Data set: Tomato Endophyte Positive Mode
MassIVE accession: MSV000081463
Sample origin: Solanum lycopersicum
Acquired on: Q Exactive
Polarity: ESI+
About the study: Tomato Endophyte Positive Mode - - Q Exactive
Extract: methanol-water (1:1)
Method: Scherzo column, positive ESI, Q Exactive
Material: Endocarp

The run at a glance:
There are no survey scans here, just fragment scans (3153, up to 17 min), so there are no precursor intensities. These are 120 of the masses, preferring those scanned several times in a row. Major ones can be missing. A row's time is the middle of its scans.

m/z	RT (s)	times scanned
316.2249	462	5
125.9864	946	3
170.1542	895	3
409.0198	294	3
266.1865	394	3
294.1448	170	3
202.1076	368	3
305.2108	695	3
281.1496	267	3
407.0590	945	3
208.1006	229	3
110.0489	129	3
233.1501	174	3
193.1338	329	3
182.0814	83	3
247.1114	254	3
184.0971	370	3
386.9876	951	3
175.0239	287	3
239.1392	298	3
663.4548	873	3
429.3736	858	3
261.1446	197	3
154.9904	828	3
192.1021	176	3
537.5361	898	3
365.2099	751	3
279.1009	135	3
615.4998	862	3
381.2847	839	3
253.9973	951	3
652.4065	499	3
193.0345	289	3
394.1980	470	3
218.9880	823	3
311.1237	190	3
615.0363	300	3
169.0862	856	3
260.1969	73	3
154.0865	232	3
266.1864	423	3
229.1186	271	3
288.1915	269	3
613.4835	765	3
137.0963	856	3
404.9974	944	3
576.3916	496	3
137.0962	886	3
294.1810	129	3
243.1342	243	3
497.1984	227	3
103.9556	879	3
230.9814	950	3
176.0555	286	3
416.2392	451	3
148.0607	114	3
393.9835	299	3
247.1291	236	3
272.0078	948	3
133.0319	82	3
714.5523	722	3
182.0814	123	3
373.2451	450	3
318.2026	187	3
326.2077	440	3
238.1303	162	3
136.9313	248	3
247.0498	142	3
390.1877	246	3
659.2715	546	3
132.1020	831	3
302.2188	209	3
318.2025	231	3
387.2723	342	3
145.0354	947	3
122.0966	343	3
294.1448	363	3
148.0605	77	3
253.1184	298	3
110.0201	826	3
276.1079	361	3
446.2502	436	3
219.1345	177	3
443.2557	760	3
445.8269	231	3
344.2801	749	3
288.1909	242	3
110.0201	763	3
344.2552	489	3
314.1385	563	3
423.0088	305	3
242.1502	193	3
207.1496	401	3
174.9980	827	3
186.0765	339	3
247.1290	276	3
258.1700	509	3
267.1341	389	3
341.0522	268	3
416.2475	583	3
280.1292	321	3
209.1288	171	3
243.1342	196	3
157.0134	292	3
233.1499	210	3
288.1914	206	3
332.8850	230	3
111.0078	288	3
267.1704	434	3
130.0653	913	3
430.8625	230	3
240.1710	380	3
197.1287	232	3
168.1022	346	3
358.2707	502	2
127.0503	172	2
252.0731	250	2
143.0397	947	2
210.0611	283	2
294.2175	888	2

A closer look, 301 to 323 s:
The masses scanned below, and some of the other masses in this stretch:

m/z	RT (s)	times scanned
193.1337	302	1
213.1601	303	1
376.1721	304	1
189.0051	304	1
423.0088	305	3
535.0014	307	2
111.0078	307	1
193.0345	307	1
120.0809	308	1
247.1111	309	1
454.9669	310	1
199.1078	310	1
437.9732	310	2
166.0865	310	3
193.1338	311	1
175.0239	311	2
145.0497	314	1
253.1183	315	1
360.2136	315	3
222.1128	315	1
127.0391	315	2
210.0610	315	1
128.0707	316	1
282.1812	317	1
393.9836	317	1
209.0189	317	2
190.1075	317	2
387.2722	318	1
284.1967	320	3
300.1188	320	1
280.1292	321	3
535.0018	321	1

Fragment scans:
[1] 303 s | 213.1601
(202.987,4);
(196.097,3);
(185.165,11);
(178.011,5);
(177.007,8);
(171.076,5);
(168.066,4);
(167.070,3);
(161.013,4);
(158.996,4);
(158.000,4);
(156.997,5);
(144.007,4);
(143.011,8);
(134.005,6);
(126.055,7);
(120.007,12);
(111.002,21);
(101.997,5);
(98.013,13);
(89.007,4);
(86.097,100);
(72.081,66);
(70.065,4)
The ion is C11H21N2O2+.
Peak formulas, by exact mass: 70.065 C4H8N+; 72.081 C4H10N+; 86.097 C5H12N+; 126.055 C6H8NO2+ (loss of C5H13N); 185.165 C10H21N2O+ (loss of CO)

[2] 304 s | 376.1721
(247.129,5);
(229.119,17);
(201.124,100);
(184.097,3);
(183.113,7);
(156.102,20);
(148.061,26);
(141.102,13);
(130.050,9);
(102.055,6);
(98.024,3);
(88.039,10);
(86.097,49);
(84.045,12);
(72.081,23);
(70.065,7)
C15H26N3O8+; most likely C15H25N3O8 as [M+H]+. No structure assigned.
Peak formulas, by exact mass: 70.065 C4H8N+; 72.081 C4H10N+; 84.045 C4H6NO+; 86.097 C5H12N+; 88.039 C3H6NO2+; 102.055 C4H8NO2+; 130.050 C5H8NO3+; 141.102 C7H13N2O+; 148.061 C5H10NO4+; 156.102 C8H14NO2+; 183.113 C9H15N2O2+; 201.124 C9H17N2O3+; 229.119 C10H17N2O4+; 247.129 C10H19N2O5+
Candidates for C15H25N3O8 [M+H]+, with the chance of each: 7% Asp-Ile-Glu, CCC(C)C(NC(=O)C(N)CC(=O)O)C(=O)NC(CCC(=O)O)C(=O)O; 5% Asp-Leu-Glu, CC(C)CC(NC(=O)C(N)CC(=O)O)C(=O)NC(CCC(=O)O)C(=O)O; 88% none of these

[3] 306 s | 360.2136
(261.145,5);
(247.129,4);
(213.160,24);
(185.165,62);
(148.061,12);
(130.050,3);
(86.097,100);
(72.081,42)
[M+H]+ of C16H29N3O6; a weak lead is Ile-Val-Glu, CCC(C)C(N)C(=O)NC(C(=O)NC(CCC(=O)O)C(=O)O)C(C)C or something close to it.
Peak formulas, by exact mass: 72.081 C4H10N+; 86.097 C5H12N+; 148.061 C5H10NO4+; 185.165 C10H21N2O+; 213.160 C11H21N2O2+; 247.129 C10H19N2O5+; 261.145 C11H21N2O5+ (loss of C5H9NO)
Candidates for C16H29N3O6 [M+H]+, with the chance of each: 29% Ile-Val-Glu, CCC(C)C(N)C(=O)NC(C(=O)NC(CCC(=O)O)C(=O)O)C(C)C; 6% Leu-Val-Glu, CC(C)CC(N)C(=O)NC(C(=O)NC(CCC(=O)O)C(=O)O)C(C)C; 4% Val-Ile-Glu, CCC(C)C(NC(=O)C(N)C(C)C)C(=O)NC(CCC(=O)O)C(=O)O; 61% none of these

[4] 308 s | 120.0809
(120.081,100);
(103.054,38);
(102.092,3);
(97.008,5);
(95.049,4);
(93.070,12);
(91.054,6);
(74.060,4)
The ion is C8H10N+.
Peak formulas, by exact mass: 91.054 C7H7+ (loss of CH3N); 93.070 C7H9+ (loss of HCN); 103.054 C8H7+ (loss of NH3); 120.081 C8H10N+ precursor

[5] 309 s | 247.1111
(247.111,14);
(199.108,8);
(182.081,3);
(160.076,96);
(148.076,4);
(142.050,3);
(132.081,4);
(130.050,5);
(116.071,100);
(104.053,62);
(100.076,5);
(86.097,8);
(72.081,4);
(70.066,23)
[M+H]+ of C10H18N2O3S; probably Methionylproline, CSCCC(N)C(=O)N1CCCC1C(=O)O or a near isomer. Likely class: Carboxylic acids and derivatives.
Peak formulas, by exact mass: 70.066 C4H8N+; 72.081 C4H10N+; 86.097 C5H12N+; 100.076 C5H10NO+; 104.053 C4H10NS+; 116.071 C5H10NO2+; 130.050 C5H8NO3+; 148.076 C9H10NO+; 160.076 C10H10NO+; 199.108 C9H15N2O3+ (loss of CH4S); 247.111 C10H19N2O3S+ precursor

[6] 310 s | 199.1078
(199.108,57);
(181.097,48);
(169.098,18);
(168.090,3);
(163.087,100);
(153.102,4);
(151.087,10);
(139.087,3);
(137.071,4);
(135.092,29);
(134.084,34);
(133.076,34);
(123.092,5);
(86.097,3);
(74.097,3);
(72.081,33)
C9H15N2O3+; most likely C9H14N2O3 as [M+H]+. No structure assigned. Likely class: Diazines.
Peak formulas, by exact mass: 72.081 C4H10N+; 123.092 C7H11N2+ (loss of C2H4O3); 133.076 C8H9N2+; 134.084 C8H10N2+•; 135.092 C8H11N2+ (loss of CH2O2 + H2O); 151.087 C8H11N2O+ (loss of CH4O2); 153.102 C8H13N2O+ (loss of CH2O2); 163.087 C9H11N2O+ (loss of 2 H2O); 169.098 C8H13N2O2+ (loss of CH2O); 181.097 C9H13N2O2+ (loss of H2O); 199.108 C9H15N2O3+ precursor
Candidates for C9H14N2O3 [M+H]+, with the chance of each: 25% 2-Methyl-3-(2',3',4'-trihydroxybutyl)pyrazine, Cc1nccnc1CC(O)C(O)CO; 22% 4-(6-methylpyrazin-2-yl)butane-1,2,3-triol, Cc1cncc(CC(O)C(O)CO)n1; 53% none of these

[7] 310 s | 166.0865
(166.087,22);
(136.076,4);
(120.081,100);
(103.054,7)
Level 2: Phenylalanine | C9H11NO2 | [M+H]+ | c1(CC(N)C(=O)O)ccccc1.
Peak formulas, by exact mass: 103.054 C8H7+ (loss of CH5NO2); 120.081 C8H10N+ (loss of CH2O2); 166.087 C9H12NO2+ precursor

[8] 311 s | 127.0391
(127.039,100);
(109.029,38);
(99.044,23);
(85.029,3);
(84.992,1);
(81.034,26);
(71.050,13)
The ion is C6H7O3+.
Peak formulas, by exact mass: 71.050 C4H7O+ (loss of C2O2); 81.034 C5H5O+ (loss of CH2O2); 85.029 C4H5O2+ (loss of C2H2O); 99.044 C5H7O2+ (loss of CO); 109.029 C6H5O2+ (loss of H2O); 127.039 C6H7O3+ precursor

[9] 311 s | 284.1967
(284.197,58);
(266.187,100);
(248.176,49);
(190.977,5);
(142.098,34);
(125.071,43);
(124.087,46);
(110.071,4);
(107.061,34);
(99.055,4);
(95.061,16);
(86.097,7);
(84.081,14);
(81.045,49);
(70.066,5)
C14H26N3O3+; most likely C14H25N3O3 as [M+H]+. No structure assigned.
Peak formulas, by exact mass: 70.066 C4H8N+; 81.045 C4H5N2+; 84.081 C5H10N+; 86.097 C5H12N+; 95.061 C5H7N2+; 107.061 C6H7N2+; 124.087 C6H10N3+; 125.071 C6H9N2O+; 142.098 C6H12N3O+; 248.176 C14H22N3O+ (loss of 2 H2O); 266.187 C14H24N3O2+ (loss of H2O); 284.197 C14H26N3O3+ precursor
Candidates for C14H25N3O3 [M+H]+, with the chance of each: 7% CCCCCC(O)CC(=O)NC(CO)Cc1cnc[nH]1 (in silico); 3% CCC(O)CCCCC(=O)NC(CO)Cc1cnc[nH]1 (in silico); 3% O=C(CCCCCCCO)NC(CO)Cc1cnc[nH]1 (in silico); 87% none of these

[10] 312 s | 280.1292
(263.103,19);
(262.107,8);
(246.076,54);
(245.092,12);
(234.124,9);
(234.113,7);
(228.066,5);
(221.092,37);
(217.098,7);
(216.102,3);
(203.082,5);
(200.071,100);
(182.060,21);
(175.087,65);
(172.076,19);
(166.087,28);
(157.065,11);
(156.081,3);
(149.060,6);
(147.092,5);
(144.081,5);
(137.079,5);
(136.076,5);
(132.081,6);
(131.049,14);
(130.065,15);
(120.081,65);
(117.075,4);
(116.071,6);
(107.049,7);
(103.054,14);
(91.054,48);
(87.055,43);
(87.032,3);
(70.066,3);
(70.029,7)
Level 2: asparaginyl-phenylalanine | C13H17N3O4 | [M+H]+ | NC(=O)CC(N)C(=O)NC(Cc1ccccc1)C(=O)O.
Peak formulas, by exact mass: 87.055 C3H7N2O+; 91.054 C7H7+ benzyl/tropylium; 103.054 C8H7+; 107.049 C7H7O+; 120.081 C8H10N+ phenylalanine immonium; 130.065 C9H8N+; 131.049 C9H7O+; 149.060 C9H9O2+ (*C(Cc1ccccc1)C(=O)O); 156.081 C11H10N+; 157.065 C11H9O+; 166.087 C9H12NO2+ (*NC(Cc1ccccc1)C(=O)O); 172.076 C11H10NO+; 175.087 C10H11N2O+; 182.060 C12H8NO+; 200.071 C12H10NO2+; 203.082 C11H11N2O2+ (loss of C2H7NO2); 217.098 C12H13N2O2+ (loss of CH5NO2); 221.092 C11H13N2O3+ (*C(N)C(=O)NC(Cc1ccccc1)C(=O)O); 234.124 C12H16N3O2+ (loss of CH2O2); 245.092 C13H13N2O3+ (loss of H2O + NH3); 263.103 C13H15N2O4+ (loss of NH3)

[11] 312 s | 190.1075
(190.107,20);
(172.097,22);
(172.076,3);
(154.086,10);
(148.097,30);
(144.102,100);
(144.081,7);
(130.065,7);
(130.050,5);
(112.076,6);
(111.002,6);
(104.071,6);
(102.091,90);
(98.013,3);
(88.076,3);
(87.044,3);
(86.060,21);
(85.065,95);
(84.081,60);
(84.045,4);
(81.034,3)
The ion is C8H16NO4+.
Peak formulas, by exact mass: 84.081 C5H10N+; 85.065 C5H9O+; 86.060 C4H8NO+; 102.091 C5H12NO+ (loss of C3H4O3); 104.071 C4H10NO2+ (loss of C4H6O2); 112.076 C6H10NO+ (loss of C2H6O3); 130.050 C5H8NO3+ (loss of C3H8O); 144.102 C7H14NO2+ (loss of CH2O2); 148.097 C6H14NO3+ (loss of C2H2O); 154.086 C8H12NO2+ (loss of 2 H2O); 172.097 C8H14NO3+ (loss of H2O); 190.107 C8H16NO4+ precursor

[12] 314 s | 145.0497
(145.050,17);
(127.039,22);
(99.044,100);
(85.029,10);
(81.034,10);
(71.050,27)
The ion is C6H9O4+.
Peak formulas, by exact mass: 71.050 C4H7O+ (loss of C2H2O3); 81.034 C5H5O+ (loss of CH2O2 + H2O); 85.029 C4H5O2+ (loss of C2H4O2); 99.044 C5H7O2+ (loss of CH2O2); 127.039 C6H7O3+ (loss of H2O); 145.050 C6H9O4+ precursor

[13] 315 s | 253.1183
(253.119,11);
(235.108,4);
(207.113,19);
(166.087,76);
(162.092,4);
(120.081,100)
[M+H]+ of C12H16N2O4. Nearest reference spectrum Ser-phe, NC(CO)C(=O)NC(Cc1ccccc1)C(=O)O; the fit is partial, so an isomer is as likely.
Peak formulas, by exact mass: 120.081 C8H10N+; 162.092 C10H12NO+ (loss of C2H5NO3); 166.087 C9H12NO2+ (loss of C3H5NO2); 207.113 C11H15N2O2+ (loss of CH2O2); 235.108 C12H15N2O3+ (loss of H2O); 253.119 C12H17N2O4+ precursor

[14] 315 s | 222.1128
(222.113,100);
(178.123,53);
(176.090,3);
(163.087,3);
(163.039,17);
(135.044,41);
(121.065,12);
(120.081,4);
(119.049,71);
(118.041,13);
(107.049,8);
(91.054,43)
The ion is C12H16NO3+.
Peak formulas, by exact mass: 91.054 C7H7+; 107.049 C7H7O+; 118.041 C8H6O+•; 119.049 C8H7O+; 120.081 C8H10N+; 121.065 C8H9O+; 135.044 C8H7O2+ (loss of C4H9NO); 163.039 C9H7O3+ (loss of C3H9N); 178.123 C11H16NO+ (loss of CO2); 222.113 C12H16NO3+ precursor

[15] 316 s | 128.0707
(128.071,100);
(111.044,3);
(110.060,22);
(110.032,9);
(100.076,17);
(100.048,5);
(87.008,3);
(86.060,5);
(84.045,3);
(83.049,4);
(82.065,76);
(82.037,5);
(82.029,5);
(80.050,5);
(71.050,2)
The ion is C6H10NO2+.
Peak formulas, by exact mass: 80.050 C5H6N+ (loss of CH4O2); 82.029 C4H4NO+ (loss of C2H6O); 82.065 C5H8N+ (loss of CH2O2); 83.049 C5H7O+ (loss of CH3NO); 86.060 C4H8NO+ (loss of C2H2O); 100.076 C5H10NO+ (loss of CO); 110.060 C6H8NO+ (loss of H2O); 111.044 C6H7O2+ (loss of NH3); 128.071 C6H10NO2+ precursor

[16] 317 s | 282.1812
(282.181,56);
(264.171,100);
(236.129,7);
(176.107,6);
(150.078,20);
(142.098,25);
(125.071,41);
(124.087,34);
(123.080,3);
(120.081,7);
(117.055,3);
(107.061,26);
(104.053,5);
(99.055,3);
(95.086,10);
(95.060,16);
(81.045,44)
C14H24N3O3+; most likely C14H23N3O3 as [M+H]+. No structure assigned.
Peak formulas, by exact mass: 81.045 C4H5N2+; 95.060 C5H7N2+; 95.086 C7H11+; 107.061 C6H7N2+; 120.081 C8H10N+; 124.087 C6H10N3+; 125.071 C6H9N2O+; 142.098 C6H12N3O+; 176.107 C11H14NO+; 236.129 C13H18NO3+ (loss of CH6N2); 264.171 C14H22N3O2+ (loss of H2O); 282.181 C14H24N3O3+ precursor

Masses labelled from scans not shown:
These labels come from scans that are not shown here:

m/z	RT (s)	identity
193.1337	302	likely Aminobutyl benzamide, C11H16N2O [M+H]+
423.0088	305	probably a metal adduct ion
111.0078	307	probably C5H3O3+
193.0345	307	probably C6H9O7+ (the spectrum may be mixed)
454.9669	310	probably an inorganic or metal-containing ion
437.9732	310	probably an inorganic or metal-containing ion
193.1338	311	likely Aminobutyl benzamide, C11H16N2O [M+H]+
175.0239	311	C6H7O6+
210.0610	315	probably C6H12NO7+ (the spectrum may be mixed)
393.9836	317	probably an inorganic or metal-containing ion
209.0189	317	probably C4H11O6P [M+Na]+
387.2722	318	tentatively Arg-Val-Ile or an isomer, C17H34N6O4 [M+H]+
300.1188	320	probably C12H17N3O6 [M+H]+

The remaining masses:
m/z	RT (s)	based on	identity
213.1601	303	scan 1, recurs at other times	C11H21N2O2+ (perhaps background, or a peak's tail)
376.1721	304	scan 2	probably C15H25N3O8 [M+H]+
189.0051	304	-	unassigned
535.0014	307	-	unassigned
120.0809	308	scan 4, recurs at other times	C8H10N+ (perhaps background, or a peak's tail)
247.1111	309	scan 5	likely Methionylproline or an isomer, C10H18N2O3S [M+H]+
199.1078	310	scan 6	probably C9H14N2O3 [M+H]+
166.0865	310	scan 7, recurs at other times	putatively Phenylalanine, C9H11NO2 [M+H]+ (perhaps background, or a peak's tail)
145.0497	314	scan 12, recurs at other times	C6H9O4+ (perhaps background, or a peak's tail)
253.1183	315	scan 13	tentatively Ser-phe or an isomer, C12H16N2O4 [M+H]+
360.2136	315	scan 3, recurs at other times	tentatively Ile-Val-Glu or an isomer, C16H29N3O6 [M+H]+ (perhaps background, or a peak's tail)
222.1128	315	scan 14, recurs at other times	C12H16NO3+ (perhaps background, or a peak's tail)
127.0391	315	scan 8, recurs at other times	C6H7O3+ (perhaps background, or a peak's tail)
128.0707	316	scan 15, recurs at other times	C6H10NO2+ (perhaps background, or a peak's tail)
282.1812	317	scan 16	probably C14H23N3O3 [M+H]+
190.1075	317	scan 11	C8H16NO4+
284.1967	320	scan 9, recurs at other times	probably C14H25N3O3 [M+H]+ (perhaps background, or a peak's tail)
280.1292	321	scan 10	putatively asparaginyl-phenylalanine, C13H17N3O4 [M+H]+
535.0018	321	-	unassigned